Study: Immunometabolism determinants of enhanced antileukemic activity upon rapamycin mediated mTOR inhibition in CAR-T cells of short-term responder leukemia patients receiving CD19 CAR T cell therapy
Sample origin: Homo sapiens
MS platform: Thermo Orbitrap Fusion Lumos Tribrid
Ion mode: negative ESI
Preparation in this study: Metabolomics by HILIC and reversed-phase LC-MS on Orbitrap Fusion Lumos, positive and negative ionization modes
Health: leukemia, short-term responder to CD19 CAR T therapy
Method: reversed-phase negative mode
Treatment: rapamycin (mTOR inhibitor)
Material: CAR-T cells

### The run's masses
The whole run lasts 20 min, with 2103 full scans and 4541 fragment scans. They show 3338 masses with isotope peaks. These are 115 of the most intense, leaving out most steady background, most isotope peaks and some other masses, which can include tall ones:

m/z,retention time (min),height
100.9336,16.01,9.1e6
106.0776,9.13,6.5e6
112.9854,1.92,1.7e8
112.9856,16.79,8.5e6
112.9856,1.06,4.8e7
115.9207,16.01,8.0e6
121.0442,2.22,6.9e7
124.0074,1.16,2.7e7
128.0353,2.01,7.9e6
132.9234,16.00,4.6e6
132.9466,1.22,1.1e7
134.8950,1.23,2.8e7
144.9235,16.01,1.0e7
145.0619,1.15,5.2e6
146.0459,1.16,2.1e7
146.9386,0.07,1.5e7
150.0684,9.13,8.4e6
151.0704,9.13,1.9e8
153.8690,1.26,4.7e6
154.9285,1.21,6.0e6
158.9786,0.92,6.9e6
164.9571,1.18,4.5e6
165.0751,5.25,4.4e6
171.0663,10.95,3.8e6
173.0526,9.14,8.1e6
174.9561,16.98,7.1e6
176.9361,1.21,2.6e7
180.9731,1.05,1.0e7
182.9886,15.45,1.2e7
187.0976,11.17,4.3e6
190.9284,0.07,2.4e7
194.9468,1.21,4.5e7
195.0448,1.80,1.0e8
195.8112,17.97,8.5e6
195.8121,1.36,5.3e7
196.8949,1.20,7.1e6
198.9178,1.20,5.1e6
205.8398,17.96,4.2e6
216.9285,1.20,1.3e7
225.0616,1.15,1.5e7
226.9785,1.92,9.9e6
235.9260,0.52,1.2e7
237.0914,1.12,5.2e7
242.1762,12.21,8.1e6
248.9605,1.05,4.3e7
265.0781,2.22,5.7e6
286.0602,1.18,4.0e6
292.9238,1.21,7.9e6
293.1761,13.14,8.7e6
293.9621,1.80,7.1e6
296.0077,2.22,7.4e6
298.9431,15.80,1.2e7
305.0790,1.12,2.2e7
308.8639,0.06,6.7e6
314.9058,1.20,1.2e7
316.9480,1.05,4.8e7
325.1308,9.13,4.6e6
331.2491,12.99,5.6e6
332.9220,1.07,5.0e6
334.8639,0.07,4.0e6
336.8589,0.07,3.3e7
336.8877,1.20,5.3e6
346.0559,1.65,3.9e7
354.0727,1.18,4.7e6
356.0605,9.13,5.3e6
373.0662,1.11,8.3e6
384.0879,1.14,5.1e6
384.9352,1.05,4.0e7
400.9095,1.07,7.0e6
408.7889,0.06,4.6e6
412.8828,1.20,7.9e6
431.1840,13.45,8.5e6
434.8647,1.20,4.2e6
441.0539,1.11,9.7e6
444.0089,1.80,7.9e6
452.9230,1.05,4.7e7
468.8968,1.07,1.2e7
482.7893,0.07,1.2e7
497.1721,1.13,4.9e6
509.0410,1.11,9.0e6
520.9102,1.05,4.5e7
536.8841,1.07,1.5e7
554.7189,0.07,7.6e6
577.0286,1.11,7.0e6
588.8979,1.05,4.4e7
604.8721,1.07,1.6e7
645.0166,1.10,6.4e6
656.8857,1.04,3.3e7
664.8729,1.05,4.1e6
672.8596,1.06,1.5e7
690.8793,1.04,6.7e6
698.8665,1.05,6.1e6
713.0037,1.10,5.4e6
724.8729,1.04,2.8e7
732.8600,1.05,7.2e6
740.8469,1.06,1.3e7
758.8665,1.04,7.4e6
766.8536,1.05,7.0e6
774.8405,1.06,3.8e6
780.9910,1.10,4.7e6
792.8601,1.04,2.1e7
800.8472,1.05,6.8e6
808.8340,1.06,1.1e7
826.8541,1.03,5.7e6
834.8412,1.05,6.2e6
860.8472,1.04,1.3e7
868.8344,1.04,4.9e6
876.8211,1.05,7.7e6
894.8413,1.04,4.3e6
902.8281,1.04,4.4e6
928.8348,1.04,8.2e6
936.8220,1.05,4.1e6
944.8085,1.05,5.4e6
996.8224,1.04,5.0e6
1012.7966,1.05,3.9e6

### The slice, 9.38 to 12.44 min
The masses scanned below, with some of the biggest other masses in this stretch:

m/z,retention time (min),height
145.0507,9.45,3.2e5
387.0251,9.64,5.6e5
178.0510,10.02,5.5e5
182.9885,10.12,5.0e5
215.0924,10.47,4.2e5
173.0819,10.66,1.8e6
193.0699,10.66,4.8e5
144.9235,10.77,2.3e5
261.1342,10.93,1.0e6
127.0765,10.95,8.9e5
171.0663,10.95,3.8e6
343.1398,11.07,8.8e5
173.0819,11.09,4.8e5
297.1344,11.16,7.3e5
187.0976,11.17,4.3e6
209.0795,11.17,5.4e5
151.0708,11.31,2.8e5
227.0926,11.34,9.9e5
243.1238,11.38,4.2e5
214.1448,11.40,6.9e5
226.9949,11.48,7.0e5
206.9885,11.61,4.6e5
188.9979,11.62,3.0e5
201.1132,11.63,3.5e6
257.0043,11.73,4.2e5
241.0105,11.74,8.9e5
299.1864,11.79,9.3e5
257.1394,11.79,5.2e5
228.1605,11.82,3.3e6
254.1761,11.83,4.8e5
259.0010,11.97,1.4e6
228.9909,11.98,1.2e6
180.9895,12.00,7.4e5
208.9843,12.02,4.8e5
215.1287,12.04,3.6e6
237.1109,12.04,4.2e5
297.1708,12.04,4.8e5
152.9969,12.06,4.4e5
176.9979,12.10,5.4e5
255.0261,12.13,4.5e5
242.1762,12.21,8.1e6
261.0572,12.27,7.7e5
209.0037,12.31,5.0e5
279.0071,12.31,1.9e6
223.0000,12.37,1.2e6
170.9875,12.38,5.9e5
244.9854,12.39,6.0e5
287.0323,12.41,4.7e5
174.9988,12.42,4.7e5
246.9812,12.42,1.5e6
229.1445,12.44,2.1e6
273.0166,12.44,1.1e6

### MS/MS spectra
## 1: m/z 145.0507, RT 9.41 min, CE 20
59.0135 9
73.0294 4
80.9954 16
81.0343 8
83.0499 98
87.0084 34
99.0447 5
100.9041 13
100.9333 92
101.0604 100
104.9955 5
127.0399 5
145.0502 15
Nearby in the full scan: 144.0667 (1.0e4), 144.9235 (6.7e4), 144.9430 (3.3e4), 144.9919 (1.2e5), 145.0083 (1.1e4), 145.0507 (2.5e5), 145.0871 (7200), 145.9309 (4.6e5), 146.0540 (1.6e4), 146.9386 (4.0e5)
Ion formula C6H9O4-; adduct and structure open.
Assigned peaks:
  59.0135 = C2H3O2- (loss of C4H6O2)
  73.0294 = C3H5O2- (loss of C3H4O2)
  81.0343 = C5H5O- (loss of CH2O2 + H2O)
  83.0499 = C5H7O- (loss of CH2O3)
  87.0084 = C3H3O3- (loss of C3H6O)
  99.0447 = C5H7O2- (loss of CH2O2)
  101.0604 = C5H9O2- (loss of CO2)
  127.0399 = C6H7O3- (loss of H2O)
  145.0502 = C6H9O4- precursor

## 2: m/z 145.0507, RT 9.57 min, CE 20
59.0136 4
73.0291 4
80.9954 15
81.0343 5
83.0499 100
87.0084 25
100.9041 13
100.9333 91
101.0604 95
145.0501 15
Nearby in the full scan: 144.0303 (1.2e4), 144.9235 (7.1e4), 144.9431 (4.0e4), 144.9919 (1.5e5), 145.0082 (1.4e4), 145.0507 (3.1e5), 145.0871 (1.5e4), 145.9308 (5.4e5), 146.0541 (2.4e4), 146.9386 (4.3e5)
Ion formula C6H9O4-; adduct and structure open.
Assigned peaks:
  59.0136 = C2H3O2- (loss of C4H6O2)
  81.0343 = C5H5O- (loss of CH2O2 + H2O)
  83.0499 = C5H7O- (loss of CH2O3)
  87.0084 = C3H3O3- (loss of C3H6O)
  101.0604 = C5H9O2- (loss of CO2)
  145.0501 = C6H9O4- precursor

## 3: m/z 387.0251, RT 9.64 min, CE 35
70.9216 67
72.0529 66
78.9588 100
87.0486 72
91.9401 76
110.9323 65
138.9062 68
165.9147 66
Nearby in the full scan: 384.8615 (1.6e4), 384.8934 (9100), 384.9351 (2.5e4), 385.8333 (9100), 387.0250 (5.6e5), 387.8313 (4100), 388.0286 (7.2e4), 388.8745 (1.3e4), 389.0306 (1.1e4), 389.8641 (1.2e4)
Reads as inorganic or metal-containing ion.

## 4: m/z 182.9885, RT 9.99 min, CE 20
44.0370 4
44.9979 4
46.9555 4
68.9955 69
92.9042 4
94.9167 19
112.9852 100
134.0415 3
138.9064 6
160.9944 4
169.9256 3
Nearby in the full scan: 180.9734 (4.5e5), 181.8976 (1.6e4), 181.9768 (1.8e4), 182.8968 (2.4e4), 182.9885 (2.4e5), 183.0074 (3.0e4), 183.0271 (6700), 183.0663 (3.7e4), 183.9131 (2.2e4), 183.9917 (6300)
Ion formula C3HF6O2-; adduct and structure open. Likely class: Organooxygen compounds.
Assigned peaks:
  68.9955 = CF3- (loss of C2HF3O2)
  112.9852 = C2F3O2- (loss of CHF3)

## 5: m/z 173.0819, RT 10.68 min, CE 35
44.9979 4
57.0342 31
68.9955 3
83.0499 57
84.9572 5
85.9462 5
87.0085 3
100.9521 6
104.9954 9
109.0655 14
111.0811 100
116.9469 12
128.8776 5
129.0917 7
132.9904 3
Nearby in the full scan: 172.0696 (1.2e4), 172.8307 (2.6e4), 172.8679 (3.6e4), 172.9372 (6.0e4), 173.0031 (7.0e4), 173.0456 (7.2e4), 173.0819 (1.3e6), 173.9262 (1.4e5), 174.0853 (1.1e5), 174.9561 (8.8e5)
Likely formula C8H14O4 ([M-H]-, ion C8H13O4-). Likely class: Fatty Acyls.
Assigned peaks:
  57.0342 = C3H5O- (loss of C5H8O3)
  83.0499 = C5H7O- (loss of C3H6O3)
  109.0655 = C7H9O- (loss of CH2O2 + H2O)
  111.0811 = C7H11O- (loss of CH2O3)
  129.0917 = C7H13O2- (loss of CO2)

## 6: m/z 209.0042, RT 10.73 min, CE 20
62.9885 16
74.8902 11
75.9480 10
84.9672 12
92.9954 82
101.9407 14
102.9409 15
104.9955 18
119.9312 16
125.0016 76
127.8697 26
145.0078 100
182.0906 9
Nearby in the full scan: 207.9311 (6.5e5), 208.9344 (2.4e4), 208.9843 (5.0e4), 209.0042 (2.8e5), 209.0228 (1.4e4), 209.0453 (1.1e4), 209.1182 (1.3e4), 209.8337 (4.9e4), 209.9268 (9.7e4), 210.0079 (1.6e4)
Ion formula C5H3F6O2-; adduct and structure open.
Assigned peaks:
  62.9885 = CFO2- (loss of C4H3F5)
  92.9954 = C3F3- (loss of C2H3F3O2)
  104.9955 = C4F3-
  125.0016 = C4HF4- (loss of CH2F2O2)
  145.0078 = C4H2F5- (loss of CHFO2)

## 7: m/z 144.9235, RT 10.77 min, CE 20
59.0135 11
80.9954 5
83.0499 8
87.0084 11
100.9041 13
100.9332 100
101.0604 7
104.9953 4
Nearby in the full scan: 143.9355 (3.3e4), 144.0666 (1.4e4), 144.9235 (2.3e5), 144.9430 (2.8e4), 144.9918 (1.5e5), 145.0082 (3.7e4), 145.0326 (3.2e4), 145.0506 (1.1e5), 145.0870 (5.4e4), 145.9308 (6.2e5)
Reads as inorganic or metal-containing ion. The spectrum may be mixed.

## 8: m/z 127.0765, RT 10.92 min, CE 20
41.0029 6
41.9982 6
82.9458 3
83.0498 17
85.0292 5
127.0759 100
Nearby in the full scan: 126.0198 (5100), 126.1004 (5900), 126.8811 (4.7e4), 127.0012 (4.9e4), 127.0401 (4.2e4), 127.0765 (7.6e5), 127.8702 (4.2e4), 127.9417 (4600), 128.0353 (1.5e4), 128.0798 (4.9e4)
Likely formula C7H12O2 ([M-H]-, ion C7H11O2-).
Assigned peaks:
  41.0029 = C2HO- (loss of C5H10O)
  83.0498 = C5H7O- (loss of C2H4O)
  85.0292 = C4H5O2- (loss of C3H6)
  127.0759 = C7H11O2- precursor
Candidates for C7H12O2 [M-H]-, with the chance of each:
  Cyclohexanecarboxylic acid, O=C(O)C1CCCCC1: 17%
  2,2-dimethyl-4-pentenoic acid, C=CCC(C)(C)C(=O)O: 10%
  2-(2-methylcyclobutyl)acetic acid, CC1CCC1CC(=O)O: 9%
  1,3-dimethylcyclobutane-1-carboxylic acid, CC1CC(C)(C(=O)O)C1: 4%
  something else: 60%

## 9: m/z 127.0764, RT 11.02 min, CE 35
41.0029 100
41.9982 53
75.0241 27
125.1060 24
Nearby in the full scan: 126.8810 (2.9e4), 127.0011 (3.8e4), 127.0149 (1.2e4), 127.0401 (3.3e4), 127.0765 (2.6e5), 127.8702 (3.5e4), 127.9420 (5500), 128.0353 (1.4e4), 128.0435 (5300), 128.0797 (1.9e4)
Ion formula C7H11O2-; adduct and structure open.
Assigned peaks:
  41.0029 = C2HO- (loss of C5H10O)
Candidates for C7H12O2 [M-H]-, with the chance of each:
  2-heptenoic acid, CCCCC=CC(=O)O: 28%
  something else: 72%

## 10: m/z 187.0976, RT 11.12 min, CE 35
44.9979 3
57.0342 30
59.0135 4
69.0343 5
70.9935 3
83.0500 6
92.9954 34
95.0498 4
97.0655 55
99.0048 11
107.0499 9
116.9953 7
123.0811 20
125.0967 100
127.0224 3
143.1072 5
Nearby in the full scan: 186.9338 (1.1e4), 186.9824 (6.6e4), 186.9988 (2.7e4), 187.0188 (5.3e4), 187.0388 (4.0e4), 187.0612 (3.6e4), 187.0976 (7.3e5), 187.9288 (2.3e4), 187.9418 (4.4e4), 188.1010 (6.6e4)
Likely formula C9H16O4 ([M-H]-, ion C9H15O4-). Likely class: Fatty Acyls.
Assigned peaks:
  57.0342 = C3H5O- (loss of C6H10O3)
  69.0343 = C4H5O- (loss of C5H10O3)
  83.0500 = C5H7O- (loss of C4H8O3)
  95.0498 = C6H7O- (loss of C3H8O3)
  97.0655 = C6H9O- (loss of C3H6O3)
  107.0499 = C7H7O-
  123.0811 = C8H11O- (loss of CH2O2 + H2O)
  125.0967 = C8H13O- (loss of CH2O3)
  143.1072 = C8H15O2- (loss of CO2)

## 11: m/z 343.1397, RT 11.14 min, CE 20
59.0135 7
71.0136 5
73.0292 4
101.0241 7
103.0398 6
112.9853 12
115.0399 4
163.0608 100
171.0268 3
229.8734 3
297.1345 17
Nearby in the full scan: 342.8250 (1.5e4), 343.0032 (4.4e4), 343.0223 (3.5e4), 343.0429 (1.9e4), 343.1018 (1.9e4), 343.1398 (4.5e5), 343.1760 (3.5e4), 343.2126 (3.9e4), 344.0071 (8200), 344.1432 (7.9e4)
Ion formula C16H23O8-; adduct and structure open.
Assigned peaks:
  59.0135 = C2H3O2-
  71.0136 = C3H3O2-
  101.0241 = C4H5O3-
  103.0398 = C4H7O3-
  115.0399 = C5H7O3-
  163.0608 = C6H11O5- (loss of C10H12O3)

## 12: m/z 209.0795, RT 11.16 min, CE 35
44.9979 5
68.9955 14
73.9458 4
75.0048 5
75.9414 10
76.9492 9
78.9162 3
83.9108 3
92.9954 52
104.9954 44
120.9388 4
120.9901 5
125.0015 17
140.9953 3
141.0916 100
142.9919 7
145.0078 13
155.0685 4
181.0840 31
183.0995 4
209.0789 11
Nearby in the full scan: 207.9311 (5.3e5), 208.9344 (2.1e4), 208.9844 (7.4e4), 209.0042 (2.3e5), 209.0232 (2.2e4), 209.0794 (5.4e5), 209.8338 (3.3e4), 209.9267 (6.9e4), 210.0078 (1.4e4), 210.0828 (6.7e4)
Comes out with scan 10, and together they fit one molecule, C9H16O4, as [M-H]- there and [M+Na-2H]- here. So this ion is probably C9H14NaO4-.
Assigned peaks:
  44.9979 = CHO2- (loss of C8H13NaO2)
  68.9955 = CH2NaO2- (loss of C8H12O2)
  92.9954 = C3H2NaO2- (loss of C6H12O2)
  104.9954 = C4H2NaO2- (loss of C5H12O2)
  120.9901 = C4H2NaO3- (loss of C5H12O)
  141.0916 = C8H13O2- (loss of CHNaO2)
  155.0685 = C6H12NaO3- (loss of C3H2O)
  181.0840 = C8H14NaO3- (loss of CO)
  209.0789 = C9H14NaO4- precursor

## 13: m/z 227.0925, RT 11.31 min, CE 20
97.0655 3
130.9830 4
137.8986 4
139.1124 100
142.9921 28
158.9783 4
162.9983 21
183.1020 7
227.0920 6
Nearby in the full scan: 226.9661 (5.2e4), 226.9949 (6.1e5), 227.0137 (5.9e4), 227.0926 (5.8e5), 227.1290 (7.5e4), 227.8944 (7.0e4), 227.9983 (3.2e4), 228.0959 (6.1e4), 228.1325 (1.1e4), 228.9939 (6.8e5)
Likely formula C11H16O5 ([M-H]-, ion C11H15O5-).
Assigned peaks:
  139.1124 = C9H15O- (loss of C2O4)
  183.1020 = C10H15O3- (loss of CO2)
  227.0920 = C11H15O5- precursor
Candidates for C11H16O5 [M-H]-, with the chance of each:
  CC1=CC(=O)OC1(O)CCC(C)CC(=O)O: 7%
  something else: 93%

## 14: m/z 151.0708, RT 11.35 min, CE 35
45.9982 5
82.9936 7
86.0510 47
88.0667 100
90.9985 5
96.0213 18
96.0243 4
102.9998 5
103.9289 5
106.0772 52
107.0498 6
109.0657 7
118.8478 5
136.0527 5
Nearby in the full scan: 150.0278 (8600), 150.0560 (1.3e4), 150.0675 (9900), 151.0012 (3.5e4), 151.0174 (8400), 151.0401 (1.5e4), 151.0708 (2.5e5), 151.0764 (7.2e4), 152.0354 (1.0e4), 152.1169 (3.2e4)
No confident formula. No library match.

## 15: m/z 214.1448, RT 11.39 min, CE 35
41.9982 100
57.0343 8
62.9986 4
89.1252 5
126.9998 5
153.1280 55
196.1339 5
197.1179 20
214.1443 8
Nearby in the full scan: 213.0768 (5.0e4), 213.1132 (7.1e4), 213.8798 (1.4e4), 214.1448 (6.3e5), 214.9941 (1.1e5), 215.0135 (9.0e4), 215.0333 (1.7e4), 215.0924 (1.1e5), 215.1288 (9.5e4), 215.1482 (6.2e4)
Likely formula C11H21NO3 ([M-H]-, ion C11H20NO3-). Likely class: Fatty Acyls.
Assigned peaks:
  41.9982 = CNO- (loss of C10H20O2)
  57.0343 = C3H5O- (loss of C8H15NO2)
  153.1280 = C10H17O- (loss of CH3NO2)
  196.1339 = C11H18NO2- (loss of H2O)
  197.1179 = C11H17O3- (loss of NH3)
  214.1443 = C11H20NO3- precursor
Candidates for C11H21NO3 [M-H]-, with the chance of each:
  11-amino-11-oxoundecanoic acid, NC(=O)CCCCCCCCCC(=O)O (in silico): 15%
  N-hydroxy-10-oxoundecanamide, CC(=O)CCCCCCCCC(=O)NO: 4%
  something else: 81%

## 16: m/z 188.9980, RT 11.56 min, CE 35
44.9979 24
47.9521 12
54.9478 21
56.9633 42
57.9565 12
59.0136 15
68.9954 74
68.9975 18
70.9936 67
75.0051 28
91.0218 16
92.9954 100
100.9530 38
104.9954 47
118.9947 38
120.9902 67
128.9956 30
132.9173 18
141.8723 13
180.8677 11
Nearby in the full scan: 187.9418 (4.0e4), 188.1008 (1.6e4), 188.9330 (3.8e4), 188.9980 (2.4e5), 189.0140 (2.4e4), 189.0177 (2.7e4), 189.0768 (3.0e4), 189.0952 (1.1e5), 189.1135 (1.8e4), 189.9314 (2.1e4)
Ion formula probably C5H2F5O2-. The spectrum may be mixed.
Assigned peaks:
  44.9979 = CHO2- (loss of C4HF5)
  68.9954 = CF3- (loss of C4H2F2O2)
  68.9975 = C3HO2- (loss of C2HF5)
  70.9936 = C3FO- (loss of C2H2F4O)
  75.0051 = C3HF2- (loss of C2HF3O2)
  92.9954 = C3F3- (loss of C2H2F2O2)
  104.9954 = C4F3- (loss of CH2F2O2)
  118.9947 = C4HF2O2- (loss of CHF3)
  120.9902 = C4F3O- (loss of CH2F2O)
  128.9956 = C3HF4O- (loss of C2HFO)

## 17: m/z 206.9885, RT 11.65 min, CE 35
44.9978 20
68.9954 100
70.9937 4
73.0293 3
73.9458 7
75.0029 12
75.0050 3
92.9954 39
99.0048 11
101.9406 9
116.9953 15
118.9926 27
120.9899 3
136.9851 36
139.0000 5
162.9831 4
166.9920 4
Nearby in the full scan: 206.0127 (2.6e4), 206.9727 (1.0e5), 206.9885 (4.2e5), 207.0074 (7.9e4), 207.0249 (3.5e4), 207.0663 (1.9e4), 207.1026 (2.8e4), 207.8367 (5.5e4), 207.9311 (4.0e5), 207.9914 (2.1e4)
Ion formula C5HF6O2-; adduct and structure open.
Assigned peaks:
  44.9978 = CHO2- (loss of C4F6)
  68.9954 = CF3- (loss of C4HF3O2)
  92.9954 = C3F3- (loss of C2HF3O2)
  99.0048 = C5HF2-
  116.9953 = C5F3-
  118.9926 = C2F5- (loss of C3HFO2)
  136.9851 = C4F3O2- (loss of CHF3)

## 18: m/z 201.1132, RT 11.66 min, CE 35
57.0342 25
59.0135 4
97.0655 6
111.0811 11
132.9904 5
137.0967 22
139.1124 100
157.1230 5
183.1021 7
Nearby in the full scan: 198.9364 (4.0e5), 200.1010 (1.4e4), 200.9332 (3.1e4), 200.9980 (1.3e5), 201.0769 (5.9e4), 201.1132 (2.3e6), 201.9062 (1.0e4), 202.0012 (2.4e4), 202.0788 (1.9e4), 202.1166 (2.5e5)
Likely formula C10H18O4 ([M-H]-, ion C10H17O4-). Likely class: Fatty Acyls.
Assigned peaks:
  57.0342 = C3H5O- (loss of C7H12O3)
  59.0135 = C2H3O2- (loss of C8H14O2)
  97.0655 = C6H9O- (loss of C4H8O3)
  111.0811 = C7H11O- (loss of C3H6O3)
  137.0967 = C9H13O- (loss of CH2O2 + H2O)
  139.1124 = C9H15O- (loss of CH2O3)
  157.1230 = C9H17O2- (loss of CO2)
  183.1021 = C10H15O3- (loss of H2O)

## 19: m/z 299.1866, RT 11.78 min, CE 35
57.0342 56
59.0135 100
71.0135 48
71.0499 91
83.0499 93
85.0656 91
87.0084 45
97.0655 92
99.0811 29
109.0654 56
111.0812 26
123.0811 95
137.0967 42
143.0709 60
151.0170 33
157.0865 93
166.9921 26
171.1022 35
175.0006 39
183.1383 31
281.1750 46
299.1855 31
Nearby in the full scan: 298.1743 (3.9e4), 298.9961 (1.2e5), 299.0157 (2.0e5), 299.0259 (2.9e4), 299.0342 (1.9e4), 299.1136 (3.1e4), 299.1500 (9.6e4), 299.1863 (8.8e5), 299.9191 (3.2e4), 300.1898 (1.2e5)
Likely formula C16H28O5 ([M-H]-, ion C16H27O5-).
Assigned peaks:
  57.0342 = C3H5O-
  59.0135 = C2H3O2-
  71.0135 = C3H3O2-
  71.0499 = C4H7O-
  83.0499 = C5H7O-
  85.0656 = C5H9O-
  87.0084 = C3H3O3-
  97.0655 = C6H9O-
  99.0811 = C6H11O-
  109.0654 = C7H9O- (loss of C9H18O4)
  111.0812 = C7H11O- (loss of C9H16O4)
  123.0811 = C8H11O- (loss of C8H16O4)
  137.0967 = C9H13O- (loss of C7H14O4)
  143.0709 = C7H11O3- (loss of C9H16O2)
  157.0865 = C8H13O3- (loss of C8H14O2)
  171.1022 = C9H15O3- (loss of C7H12O2)
  183.1383 = C11H19O2- (loss of C5H8O3)
  281.1750 = C16H25O4- (loss of H2O)
  299.1855 = C16H27O5- precursor

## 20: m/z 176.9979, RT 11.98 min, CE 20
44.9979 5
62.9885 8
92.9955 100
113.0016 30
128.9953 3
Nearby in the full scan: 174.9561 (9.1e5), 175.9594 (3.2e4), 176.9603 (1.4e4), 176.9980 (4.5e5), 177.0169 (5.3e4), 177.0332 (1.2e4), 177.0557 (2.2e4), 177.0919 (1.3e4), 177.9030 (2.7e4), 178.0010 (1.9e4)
Ion formula C4H2F5O2-; adduct and structure open.
Assigned peaks:
  44.9979 = CHO2- (loss of C3HF5)
  62.9885 = CFO2- (loss of C3H2F4)
  92.9955 = C3F3- (loss of CH2F2O2)
  113.0016 = C3HF4- (loss of CHFO2)

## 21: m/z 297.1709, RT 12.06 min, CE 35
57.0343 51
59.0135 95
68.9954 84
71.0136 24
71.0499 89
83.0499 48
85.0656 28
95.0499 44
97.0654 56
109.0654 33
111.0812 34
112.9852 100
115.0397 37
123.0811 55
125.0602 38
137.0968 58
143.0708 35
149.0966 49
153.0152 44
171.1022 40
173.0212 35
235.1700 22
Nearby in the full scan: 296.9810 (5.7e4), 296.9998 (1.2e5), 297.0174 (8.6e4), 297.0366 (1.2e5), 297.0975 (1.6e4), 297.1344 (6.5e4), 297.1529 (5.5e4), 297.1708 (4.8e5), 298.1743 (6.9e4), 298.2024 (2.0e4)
Ion formula probably C16H25O5-. The spectrum may be mixed.
Assigned peaks:
  57.0343 = C3H5O-
  59.0135 = C2H3O2-
  71.0136 = C3H3O2-
  71.0499 = C4H7O-
  83.0499 = C5H7O-
  85.0656 = C5H9O-
  95.0499 = C6H7O-
  97.0654 = C6H9O-
  109.0654 = C7H9O- (loss of C9H16O4)
  111.0812 = C7H11O- (loss of C9H14O4)
  115.0397 = C5H7O3- (loss of C11H18O2)
  123.0811 = C8H11O- (loss of C8H14O4)
  125.0602 = C7H9O2- (loss of C9H16O3)
  137.0968 = C9H13O- (loss of C7H12O4)
  143.0708 = C7H11O3- (loss of C9H14O2)
  149.0966 = C10H13O- (loss of C6H12O4)
  171.1022 = C9H15O3- (loss of C7H10O2)
  235.1700 = C15H23O2- (loss of CH2O3)

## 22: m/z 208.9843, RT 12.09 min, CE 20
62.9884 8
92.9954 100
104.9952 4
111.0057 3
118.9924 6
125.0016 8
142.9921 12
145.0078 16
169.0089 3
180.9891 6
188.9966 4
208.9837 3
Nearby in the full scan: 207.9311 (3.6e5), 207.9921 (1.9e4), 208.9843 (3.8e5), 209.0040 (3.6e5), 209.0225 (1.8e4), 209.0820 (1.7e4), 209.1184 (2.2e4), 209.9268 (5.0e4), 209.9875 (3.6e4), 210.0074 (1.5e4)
Likely formula C5HF7O ([M-H]-, ion C5F7O-). The spectrum may be mixed.
Assigned peaks:
  92.9954 = C3F3- (loss of C2F4O)
  118.9924 = C2F5- (loss of C3F2O)
  142.9921 = C4F5- (loss of CF2O)
  180.9891 = C4F7- (loss of CO)
  208.9837 = C5F7O- precursor

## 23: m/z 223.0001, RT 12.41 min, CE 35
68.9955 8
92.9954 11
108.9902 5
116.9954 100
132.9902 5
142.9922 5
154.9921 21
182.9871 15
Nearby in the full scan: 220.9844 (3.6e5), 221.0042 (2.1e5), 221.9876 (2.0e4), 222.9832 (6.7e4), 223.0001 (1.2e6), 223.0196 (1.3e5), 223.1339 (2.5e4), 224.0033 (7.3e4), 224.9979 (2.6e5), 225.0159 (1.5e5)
Likely formula C6H3F7O ([M-H]-, ion C6H2F7O-).
Assigned peaks:
  68.9955 = CF3- (loss of C5H2F4O)
  92.9954 = C3F3- (loss of C3H2F4O)
  108.9902 = C3F3O- (loss of C3H2F4)
  116.9954 = C5F3-
  142.9922 = C4F5- (loss of C2H2F2O)
  154.9921 = C5F5- (loss of CH2F2O)

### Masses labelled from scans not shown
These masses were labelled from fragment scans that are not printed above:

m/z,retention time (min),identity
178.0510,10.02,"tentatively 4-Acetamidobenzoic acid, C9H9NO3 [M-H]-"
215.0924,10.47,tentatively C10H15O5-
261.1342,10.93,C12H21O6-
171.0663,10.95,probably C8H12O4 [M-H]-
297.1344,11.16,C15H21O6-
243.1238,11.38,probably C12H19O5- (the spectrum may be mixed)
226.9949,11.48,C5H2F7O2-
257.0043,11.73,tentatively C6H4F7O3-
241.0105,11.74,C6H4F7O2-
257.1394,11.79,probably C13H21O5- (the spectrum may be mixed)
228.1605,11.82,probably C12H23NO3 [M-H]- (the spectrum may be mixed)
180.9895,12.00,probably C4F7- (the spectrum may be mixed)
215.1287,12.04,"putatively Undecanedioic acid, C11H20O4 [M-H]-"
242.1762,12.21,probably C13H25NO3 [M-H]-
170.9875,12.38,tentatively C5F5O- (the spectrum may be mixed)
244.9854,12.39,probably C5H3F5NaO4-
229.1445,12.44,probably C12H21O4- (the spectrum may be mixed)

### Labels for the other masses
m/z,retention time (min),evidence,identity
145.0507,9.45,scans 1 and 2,C6H9O4-
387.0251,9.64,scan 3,probably an inorganic or metal-containing ion
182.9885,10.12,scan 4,C3HF6O2-
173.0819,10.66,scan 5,probably C8H14O4 [M-H]-
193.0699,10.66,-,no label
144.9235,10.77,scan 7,probably an inorganic or metal-containing ion
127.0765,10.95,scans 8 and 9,probably C7H12O2 [M-H]-
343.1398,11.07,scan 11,C16H23O8-
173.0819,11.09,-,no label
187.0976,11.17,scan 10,probably C9H16O4 [M-H]-
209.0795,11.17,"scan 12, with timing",probably [M+Na-2H]- of the molecule that gives 187.0976 (C9H16O4)
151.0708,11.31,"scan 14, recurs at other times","no label (perhaps background, or a peak's tail)"
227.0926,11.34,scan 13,probably C11H16O5 [M-H]-
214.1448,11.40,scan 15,probably C11H21NO3 [M-H]-
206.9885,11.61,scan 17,C5HF6O2-
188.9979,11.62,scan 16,tentatively C5H2F5O2- (the spectrum may be mixed)
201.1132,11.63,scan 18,probably C10H18O4 [M-H]-
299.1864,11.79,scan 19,probably C16H28O5 [M-H]-
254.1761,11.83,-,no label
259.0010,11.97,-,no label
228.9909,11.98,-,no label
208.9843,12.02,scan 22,probably C5HF7O [M-H]- (the spectrum may be mixed)
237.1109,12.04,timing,probably [M+Na-2H]- of the molecule that gives 215.1287 (putatively Undecanedioic acid)
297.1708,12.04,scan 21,tentatively C16H25O5- (the spectrum may be mixed)
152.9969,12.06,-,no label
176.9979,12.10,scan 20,C4H2F5O2-
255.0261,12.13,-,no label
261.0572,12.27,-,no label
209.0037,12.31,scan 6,C5H3F6O2-
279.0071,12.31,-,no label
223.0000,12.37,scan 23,probably C6H3F7O [M-H]-
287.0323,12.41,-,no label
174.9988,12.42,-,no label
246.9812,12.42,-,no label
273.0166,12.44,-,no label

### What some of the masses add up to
- At 11.17 min, 2 masses probably come from one molecule, C9H16O4: 187.0976 [M-H]- and 209.0795 [M+Na-2H]-.
- At 12.04 min, 2 masses probably come from one molecule, putatively Undecanedioic acid (C11H20O4): 215.1287 [M-H]- and 237.1109 [M+Na-2H]-.